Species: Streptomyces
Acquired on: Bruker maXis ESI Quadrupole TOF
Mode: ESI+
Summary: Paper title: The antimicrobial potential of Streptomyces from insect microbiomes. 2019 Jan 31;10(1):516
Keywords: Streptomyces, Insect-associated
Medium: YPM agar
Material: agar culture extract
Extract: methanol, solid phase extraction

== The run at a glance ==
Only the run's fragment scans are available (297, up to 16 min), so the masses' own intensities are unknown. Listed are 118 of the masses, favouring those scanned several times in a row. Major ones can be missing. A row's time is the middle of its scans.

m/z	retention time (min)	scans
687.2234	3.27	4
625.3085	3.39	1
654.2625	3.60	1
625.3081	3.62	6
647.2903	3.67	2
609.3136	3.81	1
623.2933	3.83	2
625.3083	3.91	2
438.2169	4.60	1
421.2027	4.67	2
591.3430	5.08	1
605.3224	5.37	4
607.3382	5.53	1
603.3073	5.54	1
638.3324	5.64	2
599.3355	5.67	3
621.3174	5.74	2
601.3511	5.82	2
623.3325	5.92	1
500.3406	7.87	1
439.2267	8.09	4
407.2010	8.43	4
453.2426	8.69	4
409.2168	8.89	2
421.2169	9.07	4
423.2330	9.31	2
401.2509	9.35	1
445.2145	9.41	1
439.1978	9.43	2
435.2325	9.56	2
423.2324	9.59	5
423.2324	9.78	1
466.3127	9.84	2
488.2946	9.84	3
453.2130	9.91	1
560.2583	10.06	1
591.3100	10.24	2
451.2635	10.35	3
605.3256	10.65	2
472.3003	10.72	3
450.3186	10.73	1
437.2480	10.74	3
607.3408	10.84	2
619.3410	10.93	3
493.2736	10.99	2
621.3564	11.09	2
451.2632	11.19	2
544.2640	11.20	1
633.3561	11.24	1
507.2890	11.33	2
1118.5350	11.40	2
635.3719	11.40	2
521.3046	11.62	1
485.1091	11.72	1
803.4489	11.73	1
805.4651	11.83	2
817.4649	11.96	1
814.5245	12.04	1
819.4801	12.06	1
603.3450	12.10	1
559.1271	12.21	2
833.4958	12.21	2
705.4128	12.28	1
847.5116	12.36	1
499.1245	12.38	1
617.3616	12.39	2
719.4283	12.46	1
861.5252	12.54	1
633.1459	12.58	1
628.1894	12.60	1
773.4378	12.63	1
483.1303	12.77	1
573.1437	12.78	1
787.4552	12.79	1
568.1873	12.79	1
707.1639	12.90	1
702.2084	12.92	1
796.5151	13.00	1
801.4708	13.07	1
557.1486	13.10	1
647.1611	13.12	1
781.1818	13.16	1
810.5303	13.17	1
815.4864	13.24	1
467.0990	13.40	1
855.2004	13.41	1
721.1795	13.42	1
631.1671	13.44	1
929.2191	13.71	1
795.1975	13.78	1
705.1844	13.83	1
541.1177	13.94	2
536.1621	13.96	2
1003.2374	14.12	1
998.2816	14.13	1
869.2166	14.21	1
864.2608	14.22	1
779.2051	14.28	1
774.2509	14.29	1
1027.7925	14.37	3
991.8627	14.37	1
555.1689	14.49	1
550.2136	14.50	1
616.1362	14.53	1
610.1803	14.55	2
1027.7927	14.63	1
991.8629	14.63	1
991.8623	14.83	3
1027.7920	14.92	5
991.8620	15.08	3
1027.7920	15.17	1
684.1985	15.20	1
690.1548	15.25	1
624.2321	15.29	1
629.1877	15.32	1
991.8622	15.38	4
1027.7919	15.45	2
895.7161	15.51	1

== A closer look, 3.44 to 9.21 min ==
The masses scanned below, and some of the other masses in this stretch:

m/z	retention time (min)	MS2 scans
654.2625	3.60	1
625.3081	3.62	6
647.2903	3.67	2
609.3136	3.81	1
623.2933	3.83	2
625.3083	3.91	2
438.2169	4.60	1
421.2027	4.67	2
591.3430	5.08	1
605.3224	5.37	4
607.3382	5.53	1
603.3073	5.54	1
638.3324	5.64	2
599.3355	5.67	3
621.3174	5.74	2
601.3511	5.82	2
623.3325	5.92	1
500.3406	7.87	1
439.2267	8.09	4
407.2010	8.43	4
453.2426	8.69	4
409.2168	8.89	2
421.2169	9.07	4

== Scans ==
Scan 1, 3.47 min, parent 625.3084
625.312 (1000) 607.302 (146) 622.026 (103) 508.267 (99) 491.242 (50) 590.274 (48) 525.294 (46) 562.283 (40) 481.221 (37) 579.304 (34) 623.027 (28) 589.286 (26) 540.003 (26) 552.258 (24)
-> Losses from the precursor: H2O to 607.302, H2O + NH3 to 590.274, CH2O2 to 579.304. Formula: undetermined. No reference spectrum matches.

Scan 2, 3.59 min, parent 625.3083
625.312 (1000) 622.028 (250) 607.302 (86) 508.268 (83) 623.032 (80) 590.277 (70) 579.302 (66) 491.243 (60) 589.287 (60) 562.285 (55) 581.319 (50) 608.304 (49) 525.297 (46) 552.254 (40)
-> Losses from the precursor: H2O to 607.302, H2O + NH3 to 590.277, 2 H2O to 589.287, CH2O2 to 579.302. Formula: undetermined. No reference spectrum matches.

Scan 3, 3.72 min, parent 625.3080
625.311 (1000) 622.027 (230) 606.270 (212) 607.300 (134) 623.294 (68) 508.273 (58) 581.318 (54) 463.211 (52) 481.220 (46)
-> Losses from the precursor: H2O to 607.300, CO2 to 581.318. Formula: undetermined. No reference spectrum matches.

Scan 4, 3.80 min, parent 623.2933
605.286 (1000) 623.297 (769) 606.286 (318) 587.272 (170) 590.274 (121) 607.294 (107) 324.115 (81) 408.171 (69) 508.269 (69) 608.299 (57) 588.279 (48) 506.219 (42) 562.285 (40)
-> Best formula C35H40F2N2O6 as [M+H]+; not identified further.
Fragment ions: m/z 623.297 precursor | m/z 605.286 C35H39F2N2O5+ loss of H2O | m/z 588.279 C35H39FNO6+ loss of H2FN | m/z 587.272 C35H37F2N2O4+ loss of 2 H2O

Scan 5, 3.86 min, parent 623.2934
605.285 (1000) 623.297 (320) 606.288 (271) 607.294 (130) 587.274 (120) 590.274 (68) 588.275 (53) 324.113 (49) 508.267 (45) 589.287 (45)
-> Formula C35H40F2N2O6 ([M+H]+), rings plus double bonds: 16. No structure assigned.
Fragment ions: m/z 623.297 precursor | m/z 605.285 C35H39F2N2O5+ loss of H2O | m/z 587.274 C35H37F2N2O4+ loss of 2 H2O

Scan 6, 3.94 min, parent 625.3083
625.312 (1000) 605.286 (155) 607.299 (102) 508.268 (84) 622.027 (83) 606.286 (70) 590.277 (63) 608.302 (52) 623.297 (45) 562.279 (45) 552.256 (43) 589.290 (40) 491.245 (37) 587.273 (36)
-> Losses from the precursor: H2O to 607.299, H2O + NH3 to 590.277, 2 H2O to 589.290. Tentative formulas, best first: C41H41N2O4+ 0.08. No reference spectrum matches.

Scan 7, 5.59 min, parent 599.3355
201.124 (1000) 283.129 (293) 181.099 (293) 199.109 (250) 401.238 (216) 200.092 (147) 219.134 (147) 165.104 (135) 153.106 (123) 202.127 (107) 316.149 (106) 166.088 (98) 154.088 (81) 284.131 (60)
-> Ion C27H47N6O9+, likely [M+H]+ of C27H46N6O9; structure open. Class: Macrolactams.
Candidates for C27H46N6O9 [M+H]+, with the chance of each: O=C1CCC(=O)N(O)CCCCCNC(=O)CCC(=O)N(O)CCCCCNC(=O)CCC(=O)N(O)CCCC=CN1 (in silico): 0.15 | not listed: 0.85
Fragment ions: m/z 201.124 C9H17N2O3+ | m/z 199.109 C9H15N2O3+ | m/z 181.099 C9H13N2O2+ | m/z 166.088 C9H12NO2+ | m/z 165.104 C9H13N2O+ | m/z 154.088 C8H12NO2+

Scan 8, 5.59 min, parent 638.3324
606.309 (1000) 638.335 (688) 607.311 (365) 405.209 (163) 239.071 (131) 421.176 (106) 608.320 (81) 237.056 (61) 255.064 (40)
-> Losses from the precursor: CH4O to 606.309. Tentative formulas, best first: C36H48NO9+ 0.12. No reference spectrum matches.

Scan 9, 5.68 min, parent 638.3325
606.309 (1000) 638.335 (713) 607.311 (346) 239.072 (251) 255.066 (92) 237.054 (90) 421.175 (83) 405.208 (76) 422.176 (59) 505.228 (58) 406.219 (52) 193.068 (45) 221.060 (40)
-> Losses from the precursor: CH4O to 606.309. Tentative formulas, best first: C36H48NO9+ 0.10. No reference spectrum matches.

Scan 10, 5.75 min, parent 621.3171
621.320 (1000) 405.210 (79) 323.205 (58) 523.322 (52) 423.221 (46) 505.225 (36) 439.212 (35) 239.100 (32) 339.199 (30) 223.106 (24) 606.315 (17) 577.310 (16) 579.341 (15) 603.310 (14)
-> Elutes with scan 7, and the two masses fit one molecule, C27H46N6O9, as [M+H]+ there and [M+Na]+ here. So this ion is probably C27H46N6NaO9+.
Candidates for C27H46N6O9 [M+Na]+, with the chance of each: O=C1C=CC(=O)N(O)CCCCCNC(=O)CCC(=O)N(O)CCCCCNC(=O)CCC(=O)N(O)CCCCCN1 (in silico): 0.16 | not listed: 0.84
Fragment ions: m/z 621.320 precursor | m/z 603.310 C27H44N6NaO8+ loss of H2O

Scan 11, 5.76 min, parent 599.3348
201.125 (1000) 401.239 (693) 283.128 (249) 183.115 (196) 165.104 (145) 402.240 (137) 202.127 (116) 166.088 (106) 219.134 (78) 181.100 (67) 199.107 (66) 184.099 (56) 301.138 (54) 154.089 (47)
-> Ion C27H47N6O9+, likely [M+H]+ of C27H46N6O9; structure open.
Candidates for C27H46N6O9 [M+H]+, with the chance of each: O=C1CCC(=O)N(O)CCCCCNC(=O)CCC(=O)N(O)CCCCCNC(=O)CCC(=O)N(O)CCCC=CN1 (in silico): 0.15 | not listed: 0.85
Fragment ions: m/z 201.125 C9H17N2O3+ | m/z 199.107 C9H15N2O3+ | m/z 184.099 C9H14NO3+ | m/z 183.115 C9H15N2O2+ | m/z 166.088 C9H12NO2+ | m/z 165.104 C9H13N2O+

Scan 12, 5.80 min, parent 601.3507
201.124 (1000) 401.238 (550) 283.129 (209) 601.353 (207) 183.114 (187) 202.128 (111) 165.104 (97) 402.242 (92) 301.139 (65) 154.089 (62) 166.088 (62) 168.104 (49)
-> [M+H]+, C27H48N6O9, O=C1CCC(=O)N(O)CCCCCNC(=O)CCC(=O)N(O)CCCCCNC(=O)CCC(=O)N(O)CCCCCN1, deferrioxamine E [level 2].
Fragment ions: m/z 601.353 precursor | m/z 201.124 C9H17N2O3+ | m/z 183.114 C9H15N2O2+ | m/z 168.104 C9H14NO2+ | m/z 166.088 C9H12NO2+ | m/z 165.104 C9H13N2O+

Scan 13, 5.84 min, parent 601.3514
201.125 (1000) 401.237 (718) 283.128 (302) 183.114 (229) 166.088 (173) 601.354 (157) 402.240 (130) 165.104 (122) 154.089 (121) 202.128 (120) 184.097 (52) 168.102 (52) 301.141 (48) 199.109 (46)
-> C27H48N6O9, seen as [M+H]+. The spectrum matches deferrioxamine E, N1CCCCCN(O)C(=O)CCC(=O)NCCCCCN(O)C(=O)CCC(=O)NCCCCCN(O)C(=O)CCC1=O (MSI level 2). Regioisomers cannot be ruled out by MS2.
Fragment ions: m/z 601.354 precursor | m/z 201.125 C9H17N2O3+ | m/z 183.114 C9H15N2O2+ | m/z 168.102 C9H14NO2+ | m/z 166.088 C9H12NO2+ | m/z 165.104 C9H13N2O+

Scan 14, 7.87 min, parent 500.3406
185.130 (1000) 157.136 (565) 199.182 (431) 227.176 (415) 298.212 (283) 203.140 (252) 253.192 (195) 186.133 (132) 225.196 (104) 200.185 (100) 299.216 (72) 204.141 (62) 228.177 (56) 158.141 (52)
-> Ion C24H46N5O6+, likely [M+H]+ of C24H45N5O6; structure open.
Fragment ions: m/z 253.192 C14H25N2O2+ | m/z 227.176 C12H23N2O2+ | m/z 225.196 C13H25N2O+ | m/z 204.141 C13H18NO+ | m/z 203.140 C9H19N2O3+ | m/z 199.182 C11H23N2O+ | m/z 185.130 C9H17N2O2+ | m/z 157.136 C8H17N2O+

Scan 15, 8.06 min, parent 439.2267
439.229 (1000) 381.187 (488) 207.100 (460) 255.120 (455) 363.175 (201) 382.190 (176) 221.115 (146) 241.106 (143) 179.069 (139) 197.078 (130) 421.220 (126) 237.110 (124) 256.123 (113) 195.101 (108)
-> Losses from the precursor: H2O to 421.220. Formula: undetermined. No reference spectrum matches.

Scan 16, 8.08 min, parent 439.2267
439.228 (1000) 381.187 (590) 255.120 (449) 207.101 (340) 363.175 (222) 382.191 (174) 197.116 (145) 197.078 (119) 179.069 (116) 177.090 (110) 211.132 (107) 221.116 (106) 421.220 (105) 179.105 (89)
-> Losses from the precursor: H2O to 421.220. Formula: undetermined. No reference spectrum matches.

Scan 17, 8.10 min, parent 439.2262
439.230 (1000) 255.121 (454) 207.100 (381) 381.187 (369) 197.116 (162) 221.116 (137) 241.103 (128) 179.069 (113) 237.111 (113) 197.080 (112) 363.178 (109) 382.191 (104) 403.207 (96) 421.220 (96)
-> Losses from the precursor: H2O to 421.220, 2 H2O to 403.207. Tentative formulas, best first: C18H35N2O10+ 0.11. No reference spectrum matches.

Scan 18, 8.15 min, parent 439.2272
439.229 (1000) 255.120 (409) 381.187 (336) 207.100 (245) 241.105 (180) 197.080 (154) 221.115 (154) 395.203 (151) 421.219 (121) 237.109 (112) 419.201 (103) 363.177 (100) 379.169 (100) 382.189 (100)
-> Losses from the precursor: H2O to 421.219. Tentative formulas, best first: C18H35N2O10+ 0.35. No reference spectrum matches.

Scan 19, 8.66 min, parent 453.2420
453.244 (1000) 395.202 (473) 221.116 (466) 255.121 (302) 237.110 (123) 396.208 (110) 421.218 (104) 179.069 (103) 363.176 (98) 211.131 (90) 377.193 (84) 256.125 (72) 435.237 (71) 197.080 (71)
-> Losses from the precursor: H2O to 435.237, CH4O to 421.218. Tentative formulas, best first: C19H37N2O10+ 0.09. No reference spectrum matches.

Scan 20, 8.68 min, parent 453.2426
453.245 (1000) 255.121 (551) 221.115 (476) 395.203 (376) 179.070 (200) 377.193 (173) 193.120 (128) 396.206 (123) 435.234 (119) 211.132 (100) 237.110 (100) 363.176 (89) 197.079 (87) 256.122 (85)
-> Losses from the precursor: H2O to 435.234. Formula: undetermined. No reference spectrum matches.

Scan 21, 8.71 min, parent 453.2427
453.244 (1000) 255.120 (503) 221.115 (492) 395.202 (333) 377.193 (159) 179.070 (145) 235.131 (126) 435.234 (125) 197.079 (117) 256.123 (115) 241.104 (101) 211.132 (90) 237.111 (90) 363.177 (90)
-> Losses from the precursor: H2O to 435.234. Formula: undetermined. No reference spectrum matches.

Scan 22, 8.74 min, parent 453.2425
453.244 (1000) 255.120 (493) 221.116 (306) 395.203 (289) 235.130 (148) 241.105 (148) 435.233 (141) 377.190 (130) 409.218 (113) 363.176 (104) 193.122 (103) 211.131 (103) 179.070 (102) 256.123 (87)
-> Losses from the precursor: H2O to 435.233. Formula: undetermined. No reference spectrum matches.

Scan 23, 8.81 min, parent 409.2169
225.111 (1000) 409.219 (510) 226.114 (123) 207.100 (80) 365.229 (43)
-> Ion C20H34NaO7+, likely [M+Na]+ of C20H34O7; structure open. Class: Carboxylic acids and derivatives.
Candidates for C20H34O7 [M+Na]+, with the chance of each: CC(O)CC1CCC(C(C)C(=O)OC(C)CC2CCC(C(C)C(=O)O)O2)O1: 0.21 | not listed: 0.79
Fragment ions: m/z 409.219 precursor | m/z 365.229 C19H34NaO5+ loss of CO2

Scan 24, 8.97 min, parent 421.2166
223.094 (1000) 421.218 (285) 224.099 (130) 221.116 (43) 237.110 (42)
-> [M+Na]+ of C21H34O7; best candidate, uncertain: CCC(CC1CCC(C(C)C(=O)O)O1)OC(=O)C(C)C1CCC(CC(C)=O)O1.
Candidates for C21H34O7 [M+Na]+, with the chance of each: CCC(CC1CCC(C(C)C(=O)O)O1)OC(=O)C(C)C1CCC(CC(C)=O)O1: 0.52 | not listed: 0.48
Fragment ions: m/z 421.218 precursor | m/z 223.094 C10H16NaO4+

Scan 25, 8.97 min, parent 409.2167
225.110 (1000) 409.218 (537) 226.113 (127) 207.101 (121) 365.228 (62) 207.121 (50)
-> Ion C20H34NaO7+, likely [M+Na]+ of C20H34O7; structure open.
Candidates for C20H34O7 [M+Na]+, with the chance of each: CC(O)CC1CCC(C(C)C(=O)OC(C)CC2CCC(C(C)C(=O)O)O2)O1: 0.21 | not listed: 0.79
Fragment ions: m/z 409.218 precursor | m/z 365.228 C19H34NaO5+ loss of CO2 | m/z 207.121 C9H19O5+

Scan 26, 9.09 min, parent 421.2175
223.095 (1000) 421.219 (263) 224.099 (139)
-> [M+Na]+ of C21H34O7; best candidate, uncertain: CCC(CC1CCC(C(C)C(=O)O)O1)OC(=O)C(C)C1CCC(CC(C)=O)O1.
Candidates for C21H34O7 [M+Na]+, with the chance of each: CCC(CC1CCC(C(C)C(=O)O)O1)OC(=O)C(C)C1CCC(CC(C)=O)O1: 0.52 | not listed: 0.48

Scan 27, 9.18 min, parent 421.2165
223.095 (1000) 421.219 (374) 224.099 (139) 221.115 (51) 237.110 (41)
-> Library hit: 2-[5-[2-[2-[5-(2-oxopropyl)oxolan-2-yl]propanoyloxy]butyl]oxolan-2-yl]propanoic acid; C21H34O7; [M+Na]+; CCC(CC1CCC(C(C)C(=O)O)O1)OC(=O)C(C)C1CCC(CC(C)=O)O1.
Fragment ions: m/z 421.219 precursor | m/z 237.110 C11H18NaO4+ | m/z 221.115 C11H18NaO3+

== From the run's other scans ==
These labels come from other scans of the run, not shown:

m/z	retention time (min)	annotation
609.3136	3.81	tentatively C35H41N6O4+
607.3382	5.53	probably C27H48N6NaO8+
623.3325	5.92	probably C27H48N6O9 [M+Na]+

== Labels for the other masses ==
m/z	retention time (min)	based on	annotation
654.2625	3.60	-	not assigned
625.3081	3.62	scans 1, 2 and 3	not assigned
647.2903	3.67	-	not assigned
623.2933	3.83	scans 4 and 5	probably C35H40F2N2O6 [M+H]+
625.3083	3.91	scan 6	not assigned
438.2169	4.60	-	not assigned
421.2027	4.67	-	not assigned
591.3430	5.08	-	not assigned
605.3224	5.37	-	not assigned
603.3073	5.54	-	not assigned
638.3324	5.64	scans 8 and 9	not assigned
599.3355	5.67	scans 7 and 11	probably C27H46N6O9 [M+H]+
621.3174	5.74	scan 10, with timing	probably [M+Na]+ of the molecule that gives 599.3355 (C27H46N6O9)
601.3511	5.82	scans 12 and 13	putatively deferrioxamine E, C27H48N6O9 [M+H]+
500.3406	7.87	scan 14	probably C24H45N5O6 [M+H]+
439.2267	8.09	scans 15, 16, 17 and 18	not assigned
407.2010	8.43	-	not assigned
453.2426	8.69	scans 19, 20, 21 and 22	not assigned
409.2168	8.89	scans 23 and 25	probably C20H34O7 [M+Na]+
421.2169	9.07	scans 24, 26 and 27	putatively 2-[5-[2-[2-[5-(2-oxopropyl)oxolan-2-yl]propanoyloxy]butyl]oxolan-2-yl]propanoic acid, C21H34O7 [M+Na]+

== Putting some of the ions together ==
- At 5.67 min, 2 masses probably come from one molecule, C27H46N6O9: 599.3355 [M+H]+ and 621.3174 [M+Na]+.